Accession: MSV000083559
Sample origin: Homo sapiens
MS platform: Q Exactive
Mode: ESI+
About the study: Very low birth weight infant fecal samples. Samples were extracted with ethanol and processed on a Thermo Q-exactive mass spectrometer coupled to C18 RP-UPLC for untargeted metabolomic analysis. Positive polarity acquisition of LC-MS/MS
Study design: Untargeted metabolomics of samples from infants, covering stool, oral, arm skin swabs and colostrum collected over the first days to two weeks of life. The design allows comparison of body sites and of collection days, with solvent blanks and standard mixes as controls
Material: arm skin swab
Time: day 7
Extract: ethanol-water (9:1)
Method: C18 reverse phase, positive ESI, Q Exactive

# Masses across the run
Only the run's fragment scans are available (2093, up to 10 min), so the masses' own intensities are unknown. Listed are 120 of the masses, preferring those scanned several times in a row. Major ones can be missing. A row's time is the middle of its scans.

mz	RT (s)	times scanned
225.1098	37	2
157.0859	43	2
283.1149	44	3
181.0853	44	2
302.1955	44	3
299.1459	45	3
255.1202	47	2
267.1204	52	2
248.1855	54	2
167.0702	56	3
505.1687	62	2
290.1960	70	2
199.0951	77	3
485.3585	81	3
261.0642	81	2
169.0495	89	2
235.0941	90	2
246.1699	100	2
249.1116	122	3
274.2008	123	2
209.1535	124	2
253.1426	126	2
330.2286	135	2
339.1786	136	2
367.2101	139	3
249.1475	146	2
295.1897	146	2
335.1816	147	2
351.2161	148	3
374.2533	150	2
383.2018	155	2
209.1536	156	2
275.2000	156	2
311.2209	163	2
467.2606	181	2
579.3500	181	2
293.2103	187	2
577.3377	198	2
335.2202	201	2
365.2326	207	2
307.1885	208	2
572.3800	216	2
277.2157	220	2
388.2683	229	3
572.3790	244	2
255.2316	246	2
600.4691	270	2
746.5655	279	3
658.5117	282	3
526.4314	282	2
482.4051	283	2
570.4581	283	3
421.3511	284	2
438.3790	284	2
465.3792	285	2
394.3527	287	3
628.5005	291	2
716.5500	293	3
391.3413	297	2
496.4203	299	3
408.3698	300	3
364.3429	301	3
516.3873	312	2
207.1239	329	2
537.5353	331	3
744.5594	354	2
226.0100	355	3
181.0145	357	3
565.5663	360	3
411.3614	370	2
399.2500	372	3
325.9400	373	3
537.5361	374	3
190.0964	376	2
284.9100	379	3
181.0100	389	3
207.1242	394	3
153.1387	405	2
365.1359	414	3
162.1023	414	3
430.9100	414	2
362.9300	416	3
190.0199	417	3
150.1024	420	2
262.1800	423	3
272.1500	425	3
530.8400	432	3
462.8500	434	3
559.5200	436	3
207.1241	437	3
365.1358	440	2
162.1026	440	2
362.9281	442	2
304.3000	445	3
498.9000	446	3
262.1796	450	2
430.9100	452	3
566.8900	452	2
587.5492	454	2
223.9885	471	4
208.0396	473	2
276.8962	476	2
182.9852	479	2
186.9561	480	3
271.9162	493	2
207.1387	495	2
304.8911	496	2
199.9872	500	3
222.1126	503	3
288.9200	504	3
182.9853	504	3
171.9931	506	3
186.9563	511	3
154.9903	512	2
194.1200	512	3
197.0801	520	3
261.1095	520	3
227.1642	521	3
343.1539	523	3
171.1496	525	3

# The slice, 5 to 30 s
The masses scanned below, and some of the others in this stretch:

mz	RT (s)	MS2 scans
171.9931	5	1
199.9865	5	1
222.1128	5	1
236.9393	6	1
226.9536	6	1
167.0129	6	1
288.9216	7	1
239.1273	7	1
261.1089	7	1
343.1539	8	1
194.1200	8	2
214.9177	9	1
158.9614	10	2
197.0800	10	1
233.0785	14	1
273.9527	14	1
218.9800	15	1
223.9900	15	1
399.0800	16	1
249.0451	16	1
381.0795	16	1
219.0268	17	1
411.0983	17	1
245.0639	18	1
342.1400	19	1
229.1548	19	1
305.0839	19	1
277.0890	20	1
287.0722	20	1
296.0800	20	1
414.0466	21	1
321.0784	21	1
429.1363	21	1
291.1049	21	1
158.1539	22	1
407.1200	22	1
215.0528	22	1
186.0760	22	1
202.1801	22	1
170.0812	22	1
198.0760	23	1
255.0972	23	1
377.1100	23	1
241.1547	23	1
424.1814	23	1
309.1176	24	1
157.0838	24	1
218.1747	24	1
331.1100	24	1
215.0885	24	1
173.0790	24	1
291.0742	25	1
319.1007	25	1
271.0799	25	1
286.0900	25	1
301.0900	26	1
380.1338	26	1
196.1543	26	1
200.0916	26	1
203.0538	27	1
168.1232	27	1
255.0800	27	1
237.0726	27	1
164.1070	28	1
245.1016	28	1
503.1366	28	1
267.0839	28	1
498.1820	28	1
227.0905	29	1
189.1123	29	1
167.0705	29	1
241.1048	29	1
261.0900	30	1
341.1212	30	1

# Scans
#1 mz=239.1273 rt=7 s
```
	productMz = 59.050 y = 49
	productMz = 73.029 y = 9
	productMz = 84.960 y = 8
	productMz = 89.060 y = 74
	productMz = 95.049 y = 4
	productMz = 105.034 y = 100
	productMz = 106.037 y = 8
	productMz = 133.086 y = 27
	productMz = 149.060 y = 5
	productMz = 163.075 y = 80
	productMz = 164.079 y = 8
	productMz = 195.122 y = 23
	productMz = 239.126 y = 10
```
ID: C13H19O4+; most likely C13H18O4 as [M+H]+. No structure assigned. (p = 0.93).
Chance of each structure for C13H18O4 [M+H]+:
  2-[2-(2-methoxyethoxy)ethoxy]-1-phenylethanone, COCCOCCOCC(=O)c1ccccc1: 0.14
  1-(2-hydroxypropoxy)propan-2-yl benzoate, CC(O)COCC(C)OC(=O)c1ccccc1: 0.09
  other: 0.77
Assigned peaks:
  m/z 59.050 C3H7O+
  m/z 73.029 C3H5O2+
  m/z 89.060 C4H9O2+
  m/z 95.049 C6H7O+
  m/z 105.034 C7H5O+
  m/z 133.086 C6H13O3+
  m/z 149.060 C9H9O2+ (C4H10O2 lost)
  m/z 163.075 C10H11O2+ (C3H8O2 lost)
  m/z 239.126 C13H19O4+ (precursor)

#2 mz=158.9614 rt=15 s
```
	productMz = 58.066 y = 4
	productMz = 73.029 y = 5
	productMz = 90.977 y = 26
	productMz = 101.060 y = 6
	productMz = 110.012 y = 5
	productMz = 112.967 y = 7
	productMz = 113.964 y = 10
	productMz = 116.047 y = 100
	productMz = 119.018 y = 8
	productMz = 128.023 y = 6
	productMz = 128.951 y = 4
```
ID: Likely salt cluster ion. A better scan would help confirm this. (p = 0.78)

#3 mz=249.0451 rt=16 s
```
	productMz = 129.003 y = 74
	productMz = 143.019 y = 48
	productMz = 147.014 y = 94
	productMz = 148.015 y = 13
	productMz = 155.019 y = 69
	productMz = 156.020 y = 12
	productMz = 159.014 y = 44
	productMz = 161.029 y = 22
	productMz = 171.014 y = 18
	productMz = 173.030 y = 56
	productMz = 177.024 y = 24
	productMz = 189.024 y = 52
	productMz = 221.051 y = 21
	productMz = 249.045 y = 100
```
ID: Losses from the precursor: CO to 221.051, C2H4O2 to 189.024.

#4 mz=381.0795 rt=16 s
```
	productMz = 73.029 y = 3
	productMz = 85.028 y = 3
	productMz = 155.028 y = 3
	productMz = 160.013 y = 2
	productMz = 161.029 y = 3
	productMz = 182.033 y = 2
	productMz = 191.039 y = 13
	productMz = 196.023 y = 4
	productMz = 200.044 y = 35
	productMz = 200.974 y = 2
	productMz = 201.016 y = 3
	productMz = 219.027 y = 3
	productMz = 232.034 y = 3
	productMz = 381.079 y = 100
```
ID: Best ion formula, uncertain: C15H18NaO10+. A better scan would help confirm this. (p = 0.77).
Assigned peaks:
  m/z 73.029 C3H5O2+
  m/z 85.028 C4H5O2+
  m/z 200.044 C10H9NaO3+•
  m/z 201.016 C9H6NaO4+
  m/z 219.027 C9H8NaO5+
  m/z 381.079 C15H18NaO10+ (precursor)

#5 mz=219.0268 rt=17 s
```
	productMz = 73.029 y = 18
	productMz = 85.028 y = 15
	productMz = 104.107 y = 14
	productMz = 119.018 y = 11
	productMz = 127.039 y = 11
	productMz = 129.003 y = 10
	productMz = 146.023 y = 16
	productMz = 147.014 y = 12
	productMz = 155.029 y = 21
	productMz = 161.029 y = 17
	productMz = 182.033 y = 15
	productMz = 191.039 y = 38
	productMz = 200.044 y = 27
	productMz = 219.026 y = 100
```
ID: Best ion formula, uncertain: C6H12KO6+. A better scan would help confirm this.

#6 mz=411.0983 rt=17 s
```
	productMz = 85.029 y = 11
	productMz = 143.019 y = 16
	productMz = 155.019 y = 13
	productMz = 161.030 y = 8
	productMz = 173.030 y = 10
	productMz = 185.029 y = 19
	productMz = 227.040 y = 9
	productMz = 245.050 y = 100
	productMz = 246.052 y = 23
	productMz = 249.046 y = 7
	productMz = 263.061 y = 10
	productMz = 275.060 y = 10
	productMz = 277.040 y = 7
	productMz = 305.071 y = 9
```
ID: By mass alone: 85.029 C4H5O2+. Formula candidates: C12H19N4O12+, score 0.12; C19H20N2NaO5S+, score 0.09.

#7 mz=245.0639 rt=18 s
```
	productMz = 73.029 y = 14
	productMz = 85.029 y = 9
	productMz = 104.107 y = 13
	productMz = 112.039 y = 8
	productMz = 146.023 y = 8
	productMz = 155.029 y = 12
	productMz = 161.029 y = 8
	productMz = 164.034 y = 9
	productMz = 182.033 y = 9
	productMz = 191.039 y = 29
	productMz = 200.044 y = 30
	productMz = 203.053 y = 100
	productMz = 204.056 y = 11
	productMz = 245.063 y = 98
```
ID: C8H14NaO7+; most likely C8H14O7 as [M+Na]+. No structure assigned. A better scan would help confirm this. (p = 0.74).
Assigned peaks:
  m/z 73.029 C3H5O2+
  m/z 85.029 C4H5O2+
  m/z 203.053 C6H12NaO6+ (C2H2O lost)
  m/z 245.063 C8H14NaO7+ (precursor)

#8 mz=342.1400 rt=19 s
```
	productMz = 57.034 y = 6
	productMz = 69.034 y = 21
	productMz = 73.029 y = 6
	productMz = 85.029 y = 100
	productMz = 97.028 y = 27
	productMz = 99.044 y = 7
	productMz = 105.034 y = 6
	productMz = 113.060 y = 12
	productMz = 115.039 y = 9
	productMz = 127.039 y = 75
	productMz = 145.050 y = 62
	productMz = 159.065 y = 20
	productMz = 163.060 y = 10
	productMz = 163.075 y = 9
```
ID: C12H24NO10+; most likely C12H20O10 as [M+NH4]+. No structure assigned. (p = 0.96).
Chance of each structure for C12H20O10 [M+NH4]+:
  bis-fructose 2',1:2,1'-dianhydride, OCC1OC2(COC3(CO2)OC(CO)C(O)C3O)C(O)C1O: 0.11
  OCC1OC(O)C(O)C(O)C1OC1OC2COC(C2O)C1O: 0.10
  OCC1OC2OCC3(OCC(O)C(O)C3O)OC2C(O)C1O: 0.10
  OCC1OC2OC3C(OC(CO)C(O)C3O)OC2C(O)C1O: 0.10
  OCC1OC2OCC3(OC(CO)C(O)C3O)OC2C(O)C1O: 0.09
  other: 0.50
Assigned peaks:
  m/z 57.034 C3H5O+
  m/z 69.034 C4H5O+
  m/z 73.029 C3H5O2+
  m/z 85.029 C4H5O2+
  m/z 97.028 C5H5O2+
  m/z 99.044 C5H7O2+
  m/z 105.034 C7H5O+
  m/z 113.060 C6H9O2+
  m/z 115.039 C5H7O3+
  m/z 127.039 C6H7O3+
  m/z 145.050 C6H9O4+
  m/z 159.065 C7H11O4+
  m/z 163.060 C6H11O5+
  m/z 163.075 C10H11O2+

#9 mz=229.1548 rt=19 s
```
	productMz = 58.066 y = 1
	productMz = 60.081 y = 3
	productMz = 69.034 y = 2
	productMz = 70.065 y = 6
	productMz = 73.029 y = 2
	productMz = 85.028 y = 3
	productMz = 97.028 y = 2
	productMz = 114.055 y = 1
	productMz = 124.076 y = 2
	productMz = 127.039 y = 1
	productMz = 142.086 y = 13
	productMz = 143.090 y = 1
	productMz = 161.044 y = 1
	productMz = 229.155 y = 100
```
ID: The ion is C11H21N2O3+. (p = 0.93).
Assigned peaks:
  m/z 58.066 C3H8N+
  m/z 60.081 C3H10N+
  m/z 69.034 C4H5O+
  m/z 70.065 C4H8N+
  m/z 73.029 C3H5O2+
  m/z 85.028 C4H5O2+
  m/z 97.028 C5H5O2+
  m/z 114.055 C5H8NO2+
  m/z 124.076 C7H10NO+
  m/z 127.039 C6H7O3+
  m/z 142.086 C7H12NO2+ (C4H9NO lost)
  m/z 229.155 C11H21N2O3+ (precursor)

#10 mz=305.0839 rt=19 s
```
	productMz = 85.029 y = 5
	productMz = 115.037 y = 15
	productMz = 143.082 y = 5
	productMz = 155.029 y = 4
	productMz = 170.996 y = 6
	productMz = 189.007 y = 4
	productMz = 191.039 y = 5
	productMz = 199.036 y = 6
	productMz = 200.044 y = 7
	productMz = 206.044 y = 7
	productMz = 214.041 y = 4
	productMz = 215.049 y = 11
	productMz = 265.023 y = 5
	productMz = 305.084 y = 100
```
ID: Best ion formula, uncertain: C10H18NaO9+. A better scan would help confirm this.

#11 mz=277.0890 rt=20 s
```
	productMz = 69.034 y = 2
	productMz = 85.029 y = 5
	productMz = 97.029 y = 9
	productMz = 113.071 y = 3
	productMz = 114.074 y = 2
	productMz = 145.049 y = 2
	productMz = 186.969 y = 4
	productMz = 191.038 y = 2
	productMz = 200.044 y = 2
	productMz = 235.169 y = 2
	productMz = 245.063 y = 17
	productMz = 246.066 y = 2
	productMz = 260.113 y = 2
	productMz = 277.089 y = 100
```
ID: C9H18NaO8+; most likely C9H18O8 as [M+Na]+. No structure assigned. (p = 0.93).
Chance of each structure for C9H18O8 [M+Na]+:
  2-methoxy-6-(1,2,3-trihydroxypropyl)oxane-3,4,5-triol, COC1OC(C(O)C(O)CO)C(O)C(O)C1O: 0.10
  COC1(CO)OC(C(O)CO)C(O)C(O)C1O (in silico): 0.05
  other: 0.85
Assigned peaks:
  m/z 69.034 C4H5O+
  m/z 85.029 C4H5O2+
  m/z 97.029 C5H5O2+
  m/z 145.049 C6H9O4+
  m/z 245.063 C8H14NaO7+ (CH4O lost)
  m/z 277.089 C9H18NaO8+ (precursor)

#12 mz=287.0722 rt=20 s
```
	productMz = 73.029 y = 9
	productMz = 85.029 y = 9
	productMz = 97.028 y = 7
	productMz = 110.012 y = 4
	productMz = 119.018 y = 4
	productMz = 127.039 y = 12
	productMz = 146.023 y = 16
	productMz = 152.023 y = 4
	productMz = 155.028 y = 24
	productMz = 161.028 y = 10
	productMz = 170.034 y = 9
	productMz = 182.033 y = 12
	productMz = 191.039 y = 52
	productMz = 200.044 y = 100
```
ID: By mass alone: 85.029 C4H5O2+, 73.029 C3H5O2+.

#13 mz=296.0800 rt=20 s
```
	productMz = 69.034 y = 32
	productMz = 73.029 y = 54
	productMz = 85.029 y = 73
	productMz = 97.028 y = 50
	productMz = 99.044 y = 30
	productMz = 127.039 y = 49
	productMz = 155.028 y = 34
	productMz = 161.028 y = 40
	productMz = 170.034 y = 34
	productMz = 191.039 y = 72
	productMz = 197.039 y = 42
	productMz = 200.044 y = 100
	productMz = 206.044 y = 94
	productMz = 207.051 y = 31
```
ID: By mass alone: 85.029 C4H5O2+, 73.029 C3H5O2+, 69.034 C4H5O+.

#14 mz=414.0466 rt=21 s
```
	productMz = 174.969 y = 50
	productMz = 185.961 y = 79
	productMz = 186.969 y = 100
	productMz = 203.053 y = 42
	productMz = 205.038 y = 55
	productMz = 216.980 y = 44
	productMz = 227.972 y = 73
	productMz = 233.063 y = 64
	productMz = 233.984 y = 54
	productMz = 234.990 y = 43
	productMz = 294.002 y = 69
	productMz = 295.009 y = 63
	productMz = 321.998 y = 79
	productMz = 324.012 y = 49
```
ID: Losses from the precursor: C6H12O6 to 233.984. Formula candidates: C14H17NNaO10S+, score 0.11.

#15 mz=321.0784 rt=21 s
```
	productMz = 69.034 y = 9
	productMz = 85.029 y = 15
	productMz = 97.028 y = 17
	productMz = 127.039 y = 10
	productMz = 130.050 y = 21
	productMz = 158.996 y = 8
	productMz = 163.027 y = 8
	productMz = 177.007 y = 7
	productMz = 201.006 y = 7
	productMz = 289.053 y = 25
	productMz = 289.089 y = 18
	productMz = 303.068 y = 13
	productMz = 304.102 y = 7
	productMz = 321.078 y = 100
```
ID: C10H18NaO10+; most likely C10H18O10 as [M+Na]+. No structure assigned.

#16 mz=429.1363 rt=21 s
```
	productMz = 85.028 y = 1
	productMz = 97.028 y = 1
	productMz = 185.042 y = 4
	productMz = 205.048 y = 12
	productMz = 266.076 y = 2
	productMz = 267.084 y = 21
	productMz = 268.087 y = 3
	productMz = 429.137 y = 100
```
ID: Tentatively COc1cc(C(O)C(O)CO)cc(OC)c1OC1OC(CO)C(O)C(O)C1O or a related isomer (C17H26O11, [M+Na]+). (p = 0.69). Class: Organooxygen compounds.
Assigned peaks:
  m/z 85.028 C4H5O2+
  m/z 97.028 C5H5O2+
  m/z 185.042 C6H10NaO5+
  m/z 205.048 C9H10NaO4+
  m/z 267.084 C11H16NaO6+
  m/z 429.137 C17H26NaO11+ (precursor)

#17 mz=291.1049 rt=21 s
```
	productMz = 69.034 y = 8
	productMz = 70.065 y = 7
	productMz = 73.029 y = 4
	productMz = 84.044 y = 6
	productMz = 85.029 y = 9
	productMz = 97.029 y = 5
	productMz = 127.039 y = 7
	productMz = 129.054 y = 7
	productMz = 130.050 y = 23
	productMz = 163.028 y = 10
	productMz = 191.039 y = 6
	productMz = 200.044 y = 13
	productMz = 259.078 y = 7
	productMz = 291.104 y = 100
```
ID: Losses from the precursor: CH4O to 259.078. By mass alone: 130.050 C5H8NO3+, 127.039 C6H7O3+, 97.029 C5H5O2+, 85.029 C4H5O2+, 84.044 C4H6NO+, 73.029 C3H5O2+, 70.065 C4H8N+, 69.034 C4H5O+. Possible markers: 84.044 (glutamate or glutamine fragment), 70.065 (proline immonium).

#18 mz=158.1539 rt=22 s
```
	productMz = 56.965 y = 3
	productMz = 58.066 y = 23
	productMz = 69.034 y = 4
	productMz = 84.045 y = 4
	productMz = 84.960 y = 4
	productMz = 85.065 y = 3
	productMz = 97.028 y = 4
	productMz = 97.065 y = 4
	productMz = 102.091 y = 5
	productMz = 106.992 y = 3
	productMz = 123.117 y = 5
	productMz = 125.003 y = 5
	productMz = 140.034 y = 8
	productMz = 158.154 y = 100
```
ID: [M+H]+ of C9H19NO; best candidate, uncertain: 2,2,6,6-Tetramethyl-4-piperidinol, CC1(C)CC(O)CC(C)(C)N1.

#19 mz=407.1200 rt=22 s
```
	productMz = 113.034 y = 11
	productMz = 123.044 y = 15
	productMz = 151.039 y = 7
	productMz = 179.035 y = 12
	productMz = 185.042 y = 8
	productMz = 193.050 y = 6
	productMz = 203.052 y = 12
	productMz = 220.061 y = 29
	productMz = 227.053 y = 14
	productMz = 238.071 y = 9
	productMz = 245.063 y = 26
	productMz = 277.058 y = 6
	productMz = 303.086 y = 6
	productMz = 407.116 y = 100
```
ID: By mass alone: 113.034 C4H5N2O2+. Formula candidates: C17H19N4O8+, score 0.32.

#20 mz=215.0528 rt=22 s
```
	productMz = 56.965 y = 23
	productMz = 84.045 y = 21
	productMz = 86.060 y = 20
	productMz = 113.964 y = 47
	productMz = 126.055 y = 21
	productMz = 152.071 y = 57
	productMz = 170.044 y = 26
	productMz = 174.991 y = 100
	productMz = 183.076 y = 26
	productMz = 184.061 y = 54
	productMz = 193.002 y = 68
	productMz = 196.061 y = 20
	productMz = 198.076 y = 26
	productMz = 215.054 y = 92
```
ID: By mass alone: 84.045 C4H6NO+. Possible markers: 84.045 (glutamate or glutamine fragment).

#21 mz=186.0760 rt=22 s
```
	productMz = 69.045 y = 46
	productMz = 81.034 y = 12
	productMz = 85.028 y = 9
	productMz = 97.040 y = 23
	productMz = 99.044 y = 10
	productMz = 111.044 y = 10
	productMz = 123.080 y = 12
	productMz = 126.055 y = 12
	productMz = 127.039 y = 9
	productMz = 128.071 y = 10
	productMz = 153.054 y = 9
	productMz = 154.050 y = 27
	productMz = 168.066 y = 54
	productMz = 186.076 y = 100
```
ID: The ion is C8H12NO4+. (p = 0.98).
Assigned peaks:
  m/z 81.034 C5H5O+
  m/z 85.028 C4H5O2+
  m/z 99.044 C5H7O2+ (C3H5NO2 lost)
  m/z 111.044 C6H7O2+ (C2H5NO2 lost)
  m/z 126.055 C6H8NO2+ (C2H4O2 lost)
  m/z 127.039 C6H7O3+ (C2H5NO lost)
  m/z 128.071 C6H10NO2+ (C2H2O2 lost)
  m/z 154.050 C7H8NO3+ (CH4O lost)
  m/z 168.066 C8H10NO3+ (H2O lost)
  m/z 186.076 C8H12NO4+ (precursor)

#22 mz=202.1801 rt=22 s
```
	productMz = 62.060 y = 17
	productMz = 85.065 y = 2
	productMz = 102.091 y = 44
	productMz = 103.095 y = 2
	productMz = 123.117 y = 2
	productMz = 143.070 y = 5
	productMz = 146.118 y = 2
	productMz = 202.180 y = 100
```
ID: Putatively 4-Hydroxy-1-(2-hydroxyethyl)-2,2,6,6-tetramethylpiperidine (C11H23NO2, [M+H]+): CC1(C)CC(O)CC(C)(C)N1CCO A positional isomer or stereoisomer could give the same spectrum.
Assigned peaks:
  m/z 62.060 C2H8NO+
  m/z 85.065 C5H9O+
  m/z 102.091 C5H12NO+
  m/z 123.117 C9H15+
  m/z 146.118 C7H16NO2+ (C4H8 lost)
  m/z 202.180 C11H24NO2+ (precursor)

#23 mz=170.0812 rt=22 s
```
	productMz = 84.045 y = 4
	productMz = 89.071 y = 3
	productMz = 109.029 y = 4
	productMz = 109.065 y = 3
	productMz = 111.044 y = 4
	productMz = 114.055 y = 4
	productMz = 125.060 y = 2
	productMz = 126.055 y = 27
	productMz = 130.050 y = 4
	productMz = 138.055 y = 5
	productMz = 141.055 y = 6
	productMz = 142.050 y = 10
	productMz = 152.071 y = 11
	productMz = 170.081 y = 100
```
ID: The ion is C8H12NO3+. (p = 0.99).
Chance of each structure for C8H12NO3 [M+H]+:
  1-(2-hydroxyethyl)-2-methylpyridin-1-ium-3,4-diol, Cc1c(O)c(O)cc[n+]1CCO: 0.10
  other: 0.90
Assigned peaks:
  m/z 84.045 C4H6NO+ (C4H6O2 lost)
  m/z 109.029 C6H5O2+ (C2H7NO lost)
  m/z 109.065 C7H9O+ (CH3NO2 lost)
  m/z 111.044 C6H7O2+ (C2H5NO lost)
  m/z 114.055 C5H8NO2+ (C3H4O lost)
  m/z 125.060 C7H9O2+ (CH3NO lost)
  m/z 126.055 C6H8NO2+ (C2H4O lost)
  m/z 130.050 C5H8NO3+ (C3H4 lost)
  m/z 138.055 C7H8NO2+ (CH4O lost)
  m/z 141.055 C7H9O3+ (CH3N lost)
  m/z 142.050 C6H8NO3+ (C2H4 lost)
  m/z 152.071 C8H10NO2+ (H2O lost)
  m/z 170.081 C8H12NO3+ (precursor)

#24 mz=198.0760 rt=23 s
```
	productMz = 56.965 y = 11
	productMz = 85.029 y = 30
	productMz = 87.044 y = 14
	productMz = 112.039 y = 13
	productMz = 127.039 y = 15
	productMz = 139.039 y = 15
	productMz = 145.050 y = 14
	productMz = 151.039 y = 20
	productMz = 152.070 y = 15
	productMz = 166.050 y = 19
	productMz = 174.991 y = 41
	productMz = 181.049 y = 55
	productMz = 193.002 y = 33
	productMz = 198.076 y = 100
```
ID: Probably not a sample metabolite as such: calcium adduct ion, CaC3H16N3O4+. (p = 0.56)

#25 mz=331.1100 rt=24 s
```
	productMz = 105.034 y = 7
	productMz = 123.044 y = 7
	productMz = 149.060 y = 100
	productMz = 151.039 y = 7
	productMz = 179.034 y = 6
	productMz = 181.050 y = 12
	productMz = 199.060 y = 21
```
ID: By mass alone: 123.044 C7H7O2+. Formula candidates: C11H20N2NaO8+, score 0.13.

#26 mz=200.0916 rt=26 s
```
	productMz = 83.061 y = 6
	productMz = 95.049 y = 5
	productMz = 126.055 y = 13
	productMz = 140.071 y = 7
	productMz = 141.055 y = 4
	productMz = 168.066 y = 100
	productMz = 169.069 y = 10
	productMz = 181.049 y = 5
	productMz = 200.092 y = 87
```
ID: The ion is C9H14NO4+. (p = 0.99).
Assigned peaks:
  m/z 95.049 C6H7O+
  m/z 126.055 C6H8NO2+ (C3H6O2 lost)
  m/z 140.071 C7H10NO2+ (C2H4O2 lost)
  m/z 141.055 C7H9O3+ (C2H5NO lost)
  m/z 168.066 C8H10NO3+ (CH4O lost)
  m/z 200.092 C9H14NO4+ (precursor)

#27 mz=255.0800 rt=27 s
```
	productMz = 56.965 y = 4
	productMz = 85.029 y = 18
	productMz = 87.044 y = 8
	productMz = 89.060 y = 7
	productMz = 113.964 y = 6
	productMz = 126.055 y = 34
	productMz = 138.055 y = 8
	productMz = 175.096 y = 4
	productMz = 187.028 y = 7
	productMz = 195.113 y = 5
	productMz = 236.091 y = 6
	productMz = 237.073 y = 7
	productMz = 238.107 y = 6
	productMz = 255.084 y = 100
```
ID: Formula candidates: C11H15N2O3S+, score 0.75. The first would be C11H14N2O3S as [M+H]+. Under C11H15N2O3S+: assigned product ions: 195.113 C10H15N2O2+, 138.055 C7H8NO2+, 126.055 C6H8NO2+, 113.964 C3NO2S+, 87.044 C4H7O2+, 85.029 C4H5O2+.

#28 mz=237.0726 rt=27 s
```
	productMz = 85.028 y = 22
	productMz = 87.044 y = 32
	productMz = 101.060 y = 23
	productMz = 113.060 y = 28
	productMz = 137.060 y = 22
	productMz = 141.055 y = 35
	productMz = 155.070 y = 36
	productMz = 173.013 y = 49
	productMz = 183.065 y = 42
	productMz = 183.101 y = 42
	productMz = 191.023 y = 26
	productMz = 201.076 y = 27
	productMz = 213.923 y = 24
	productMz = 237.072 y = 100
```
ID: Best ion formula, uncertain: C10H14NaO5+. Another ion of the same compound would help confirm this. (p = 0.51).
Assigned peaks:
  m/z 85.028 C4H5O2+
  m/z 87.044 C4H7O2+
  m/z 101.060 C5H9O2+
  m/z 113.060 C6H9O2+
  m/z 137.060 C8H9O2+
  m/z 141.055 C7H9O3+ (C3H5NaO2 lost)
  m/z 155.070 C8H11O3+ (C2H3NaO2 lost)
  m/z 183.065 C9H11O4+ (CH3NaO lost)
  m/z 201.076 C9H13O5+ (CHNa lost)
  m/z 237.072 C10H14NaO5+ (precursor)

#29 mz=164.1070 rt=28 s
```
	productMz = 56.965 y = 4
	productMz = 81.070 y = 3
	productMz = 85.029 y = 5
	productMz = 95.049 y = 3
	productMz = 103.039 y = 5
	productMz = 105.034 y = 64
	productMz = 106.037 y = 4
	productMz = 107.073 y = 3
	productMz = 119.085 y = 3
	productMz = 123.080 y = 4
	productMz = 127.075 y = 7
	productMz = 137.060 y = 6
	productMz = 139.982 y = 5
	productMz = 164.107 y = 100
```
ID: The ion is C10H14NO+. (p = 1.00).
Assigned peaks:
  m/z 81.070 C6H9+ (C4H5NO lost)
  m/z 95.049 C6H7O+ (C4H7N lost)
  m/z 105.034 C7H5O+ (C3H9N lost)
  m/z 119.085 C9H11+ (CH3NO lost)
  m/z 164.107 C10H14NO+ (precursor)

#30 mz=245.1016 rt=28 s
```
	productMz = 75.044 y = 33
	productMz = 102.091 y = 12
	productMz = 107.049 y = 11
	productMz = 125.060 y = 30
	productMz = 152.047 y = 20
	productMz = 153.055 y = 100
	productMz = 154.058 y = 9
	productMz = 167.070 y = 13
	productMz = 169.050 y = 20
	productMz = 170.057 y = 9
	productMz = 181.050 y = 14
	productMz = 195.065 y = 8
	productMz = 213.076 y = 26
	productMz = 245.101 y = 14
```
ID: C11H17O6+; most likely C11H16O6 as [M+H]+. No structure assigned. (p = 0.96).
Assigned peaks:
  m/z 75.044 C3H7O2+
  m/z 107.049 C7H7O+
  m/z 125.060 C7H9O2+
  m/z 152.047 C8H8O3+•
  m/z 153.055 C8H9O3+ (C3H8O3 lost)
  m/z 167.070 C9H11O3+ (C2H6O3 lost)
  m/z 169.050 C8H9O4+ (C3H8O2 lost)
  m/z 181.050 C9H9O4+
  m/z 195.065 C10H11O4+
  m/z 213.076 C10H13O5+ (CH4O lost)
  m/z 245.101 C11H17O6+ (precursor)

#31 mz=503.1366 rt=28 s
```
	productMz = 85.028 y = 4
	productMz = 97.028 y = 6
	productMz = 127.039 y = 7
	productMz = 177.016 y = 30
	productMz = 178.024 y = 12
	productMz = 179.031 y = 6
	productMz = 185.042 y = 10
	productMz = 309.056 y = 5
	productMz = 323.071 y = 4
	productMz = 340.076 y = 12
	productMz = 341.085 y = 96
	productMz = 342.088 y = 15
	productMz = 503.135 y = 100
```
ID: C19H28NaO14+; most likely C19H28O14 as [M+Na]+. No structure assigned. (p = 0.98). Class: Organooxygen compounds.
Chance of each structure for C19H28O14 [M+Na]+:
  COc1cc(O)cc(OC2OC(CO)C(O)C(O)C2O)c1OC1OC(CO)C(O)C(O)C1O (in silico): 0.11
  COc1c(OC2OC(CO)C(O)C(O)C2O)ccc(OC2OC(CO)C(O)C(O)C2O)c1O (in silico): 0.04
  COc1cc(OC2OC(CO)C(O)C(O)C2O)cc(O)c1OC1OC(CO)C(O)C(O)C1O (in silico): 0.04
  other: 0.81
Assigned peaks:
  m/z 85.028 C4H5O2+
  m/z 97.028 C5H5O2+
  m/z 127.039 C6H7O3+
  m/z 177.016 C7H6NaO4+
  m/z 178.024 C7H7NaO4+•
  m/z 179.031 C7H8NaO4+
  m/z 185.042 C6H10NaO5+
  m/z 309.056 C12H14NaO8+
  m/z 340.076 C13H17NaO9+•
  m/z 341.085 C13H18NaO9+
  m/z 503.135 C19H28NaO14+ (precursor)

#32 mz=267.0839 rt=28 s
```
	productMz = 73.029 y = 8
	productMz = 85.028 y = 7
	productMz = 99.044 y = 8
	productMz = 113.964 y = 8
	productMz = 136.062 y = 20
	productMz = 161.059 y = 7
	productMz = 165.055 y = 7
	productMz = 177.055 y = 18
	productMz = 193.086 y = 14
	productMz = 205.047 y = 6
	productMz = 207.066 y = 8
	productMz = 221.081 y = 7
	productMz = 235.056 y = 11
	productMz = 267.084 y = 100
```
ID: Comes out with scan 30, and together they fit one molecule, C11H16O6, as [M+H]+ there and [M+Na]+ here. That would make the ion C11H16NaO6+.
Assigned peaks:
  m/z 73.029 C3H5O2+
  m/z 85.028 C4H5O2+
  m/z 99.044 C5H7O2+
  m/z 161.059 C10H9O2+
  m/z 165.055 C9H9O3+
  m/z 177.055 C10H9O3+
  m/z 193.086 C11H13O3+
  m/z 205.047 C9H10NaO4+ (C2H6O2 lost)
  m/z 207.066 C11H11O4+
  m/z 267.084 C11H16NaO6+ (precursor)

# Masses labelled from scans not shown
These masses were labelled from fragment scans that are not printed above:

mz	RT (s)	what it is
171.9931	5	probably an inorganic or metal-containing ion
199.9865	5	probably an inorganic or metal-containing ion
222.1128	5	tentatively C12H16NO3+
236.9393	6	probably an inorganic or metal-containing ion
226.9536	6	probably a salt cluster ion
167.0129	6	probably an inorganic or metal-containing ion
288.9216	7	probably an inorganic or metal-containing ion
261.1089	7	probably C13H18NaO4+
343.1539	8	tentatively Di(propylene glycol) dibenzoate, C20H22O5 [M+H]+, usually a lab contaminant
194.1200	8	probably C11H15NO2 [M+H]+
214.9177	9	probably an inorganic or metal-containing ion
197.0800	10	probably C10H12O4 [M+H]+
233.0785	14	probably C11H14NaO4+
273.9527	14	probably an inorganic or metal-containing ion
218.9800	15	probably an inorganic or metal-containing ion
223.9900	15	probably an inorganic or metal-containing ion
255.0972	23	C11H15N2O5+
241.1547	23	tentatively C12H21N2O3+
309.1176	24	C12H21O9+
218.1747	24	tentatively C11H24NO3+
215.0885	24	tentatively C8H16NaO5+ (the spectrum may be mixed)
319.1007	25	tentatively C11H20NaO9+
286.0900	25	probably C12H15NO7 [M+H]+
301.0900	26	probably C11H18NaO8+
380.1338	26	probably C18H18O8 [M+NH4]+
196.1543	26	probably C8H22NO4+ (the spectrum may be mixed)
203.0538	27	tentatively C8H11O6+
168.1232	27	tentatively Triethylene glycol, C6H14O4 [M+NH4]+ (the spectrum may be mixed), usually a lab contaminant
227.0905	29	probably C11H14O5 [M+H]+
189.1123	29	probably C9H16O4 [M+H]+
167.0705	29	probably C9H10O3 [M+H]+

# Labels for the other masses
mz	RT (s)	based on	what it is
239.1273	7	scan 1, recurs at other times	probably C13H18O4 [M+H]+ (perhaps background, or a peak's tail)
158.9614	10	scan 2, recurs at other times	probably a salt cluster ion (perhaps background, or a peak's tail)
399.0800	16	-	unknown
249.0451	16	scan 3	unknown
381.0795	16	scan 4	tentatively C15H18NaO10+
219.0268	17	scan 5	tentatively C6H12KO6+
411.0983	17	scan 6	unknown
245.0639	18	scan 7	probably C8H14O7 [M+Na]+
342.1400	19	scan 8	probably C12H20O10 [M+NH4]+
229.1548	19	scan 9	C11H21N2O3+
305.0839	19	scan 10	tentatively C10H18NaO9+
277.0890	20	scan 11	probably C9H18O8 [M+Na]+
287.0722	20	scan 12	unknown
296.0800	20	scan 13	unknown
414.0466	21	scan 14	unknown
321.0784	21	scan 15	probably C10H18O10 [M+Na]+
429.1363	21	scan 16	tentatively COc1cc(C(O)C(O)CO)cc(OC)c1OC1OC(CO)C(O)C(O)C1O or an isomer, C17H26O11 [M+Na]+
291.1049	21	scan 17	unknown
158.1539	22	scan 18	tentatively 2,2,6,6-Tetramethyl-4-piperidinol, C9H19NO [M+H]+, usually a lab contaminant
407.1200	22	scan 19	unknown
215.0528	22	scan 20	unknown
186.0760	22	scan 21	C8H12NO4+
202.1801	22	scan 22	putatively 4-Hydroxy-1-(2-hydroxyethyl)-2,2,6,6-tetramethylpiperidine, C11H23NO2 [M+H]+, usually a lab contaminant
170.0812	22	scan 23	C8H12NO3+
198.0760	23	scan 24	probably a calcium adduct ion
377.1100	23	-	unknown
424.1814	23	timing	probably [M+NH4]+ of the molecule that gives 429.1363 (C17H26O11)
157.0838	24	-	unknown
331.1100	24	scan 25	unknown
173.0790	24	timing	probably [M+Na]+ of the molecule that gives 168.1232 (tentatively Triethylene glycol), usually a lab contaminant
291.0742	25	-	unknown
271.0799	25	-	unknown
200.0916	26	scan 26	C9H14NO4+
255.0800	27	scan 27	unknown
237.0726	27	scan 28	tentatively C10H14NaO5+
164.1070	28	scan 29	C10H14NO+
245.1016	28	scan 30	probably C11H16O6 [M+H]+
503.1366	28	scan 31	probably C19H28O14 [M+Na]+
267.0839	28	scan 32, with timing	probably [M+Na]+ of the molecule that gives 245.1016 (C11H16O6)
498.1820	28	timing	probably [M+NH4]+ of the molecule that gives 503.1366 (C19H28O14)
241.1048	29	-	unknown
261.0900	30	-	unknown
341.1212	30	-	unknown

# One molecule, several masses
- At 21 s, 2 masses probably come from one molecule, tentatively COc1cc(C(O)C(O)CO)cc(OC)c1OC1OC(CO)C(O)C(O)C1O or an isomer (C17H26O11): 429.1363 [M+Na]+ and 424.1814 [M+NH4]+.
- At 27 s, 2 masses probably come from one molecule, tentatively Triethylene glycol (C6H14O4), usually a lab contaminant: 168.1232 [M+NH4]+ and 173.0790 [M+Na]+.
- At 28 s, 2 masses probably come from one molecule, C11H16O6: 245.1016 [M+H]+ and 267.0839 [M+Na]+.
- At 28 s, 2 masses probably come from one molecule, C19H28O14: 503.1366 [M+Na]+ and 498.1820 [M+NH4]+.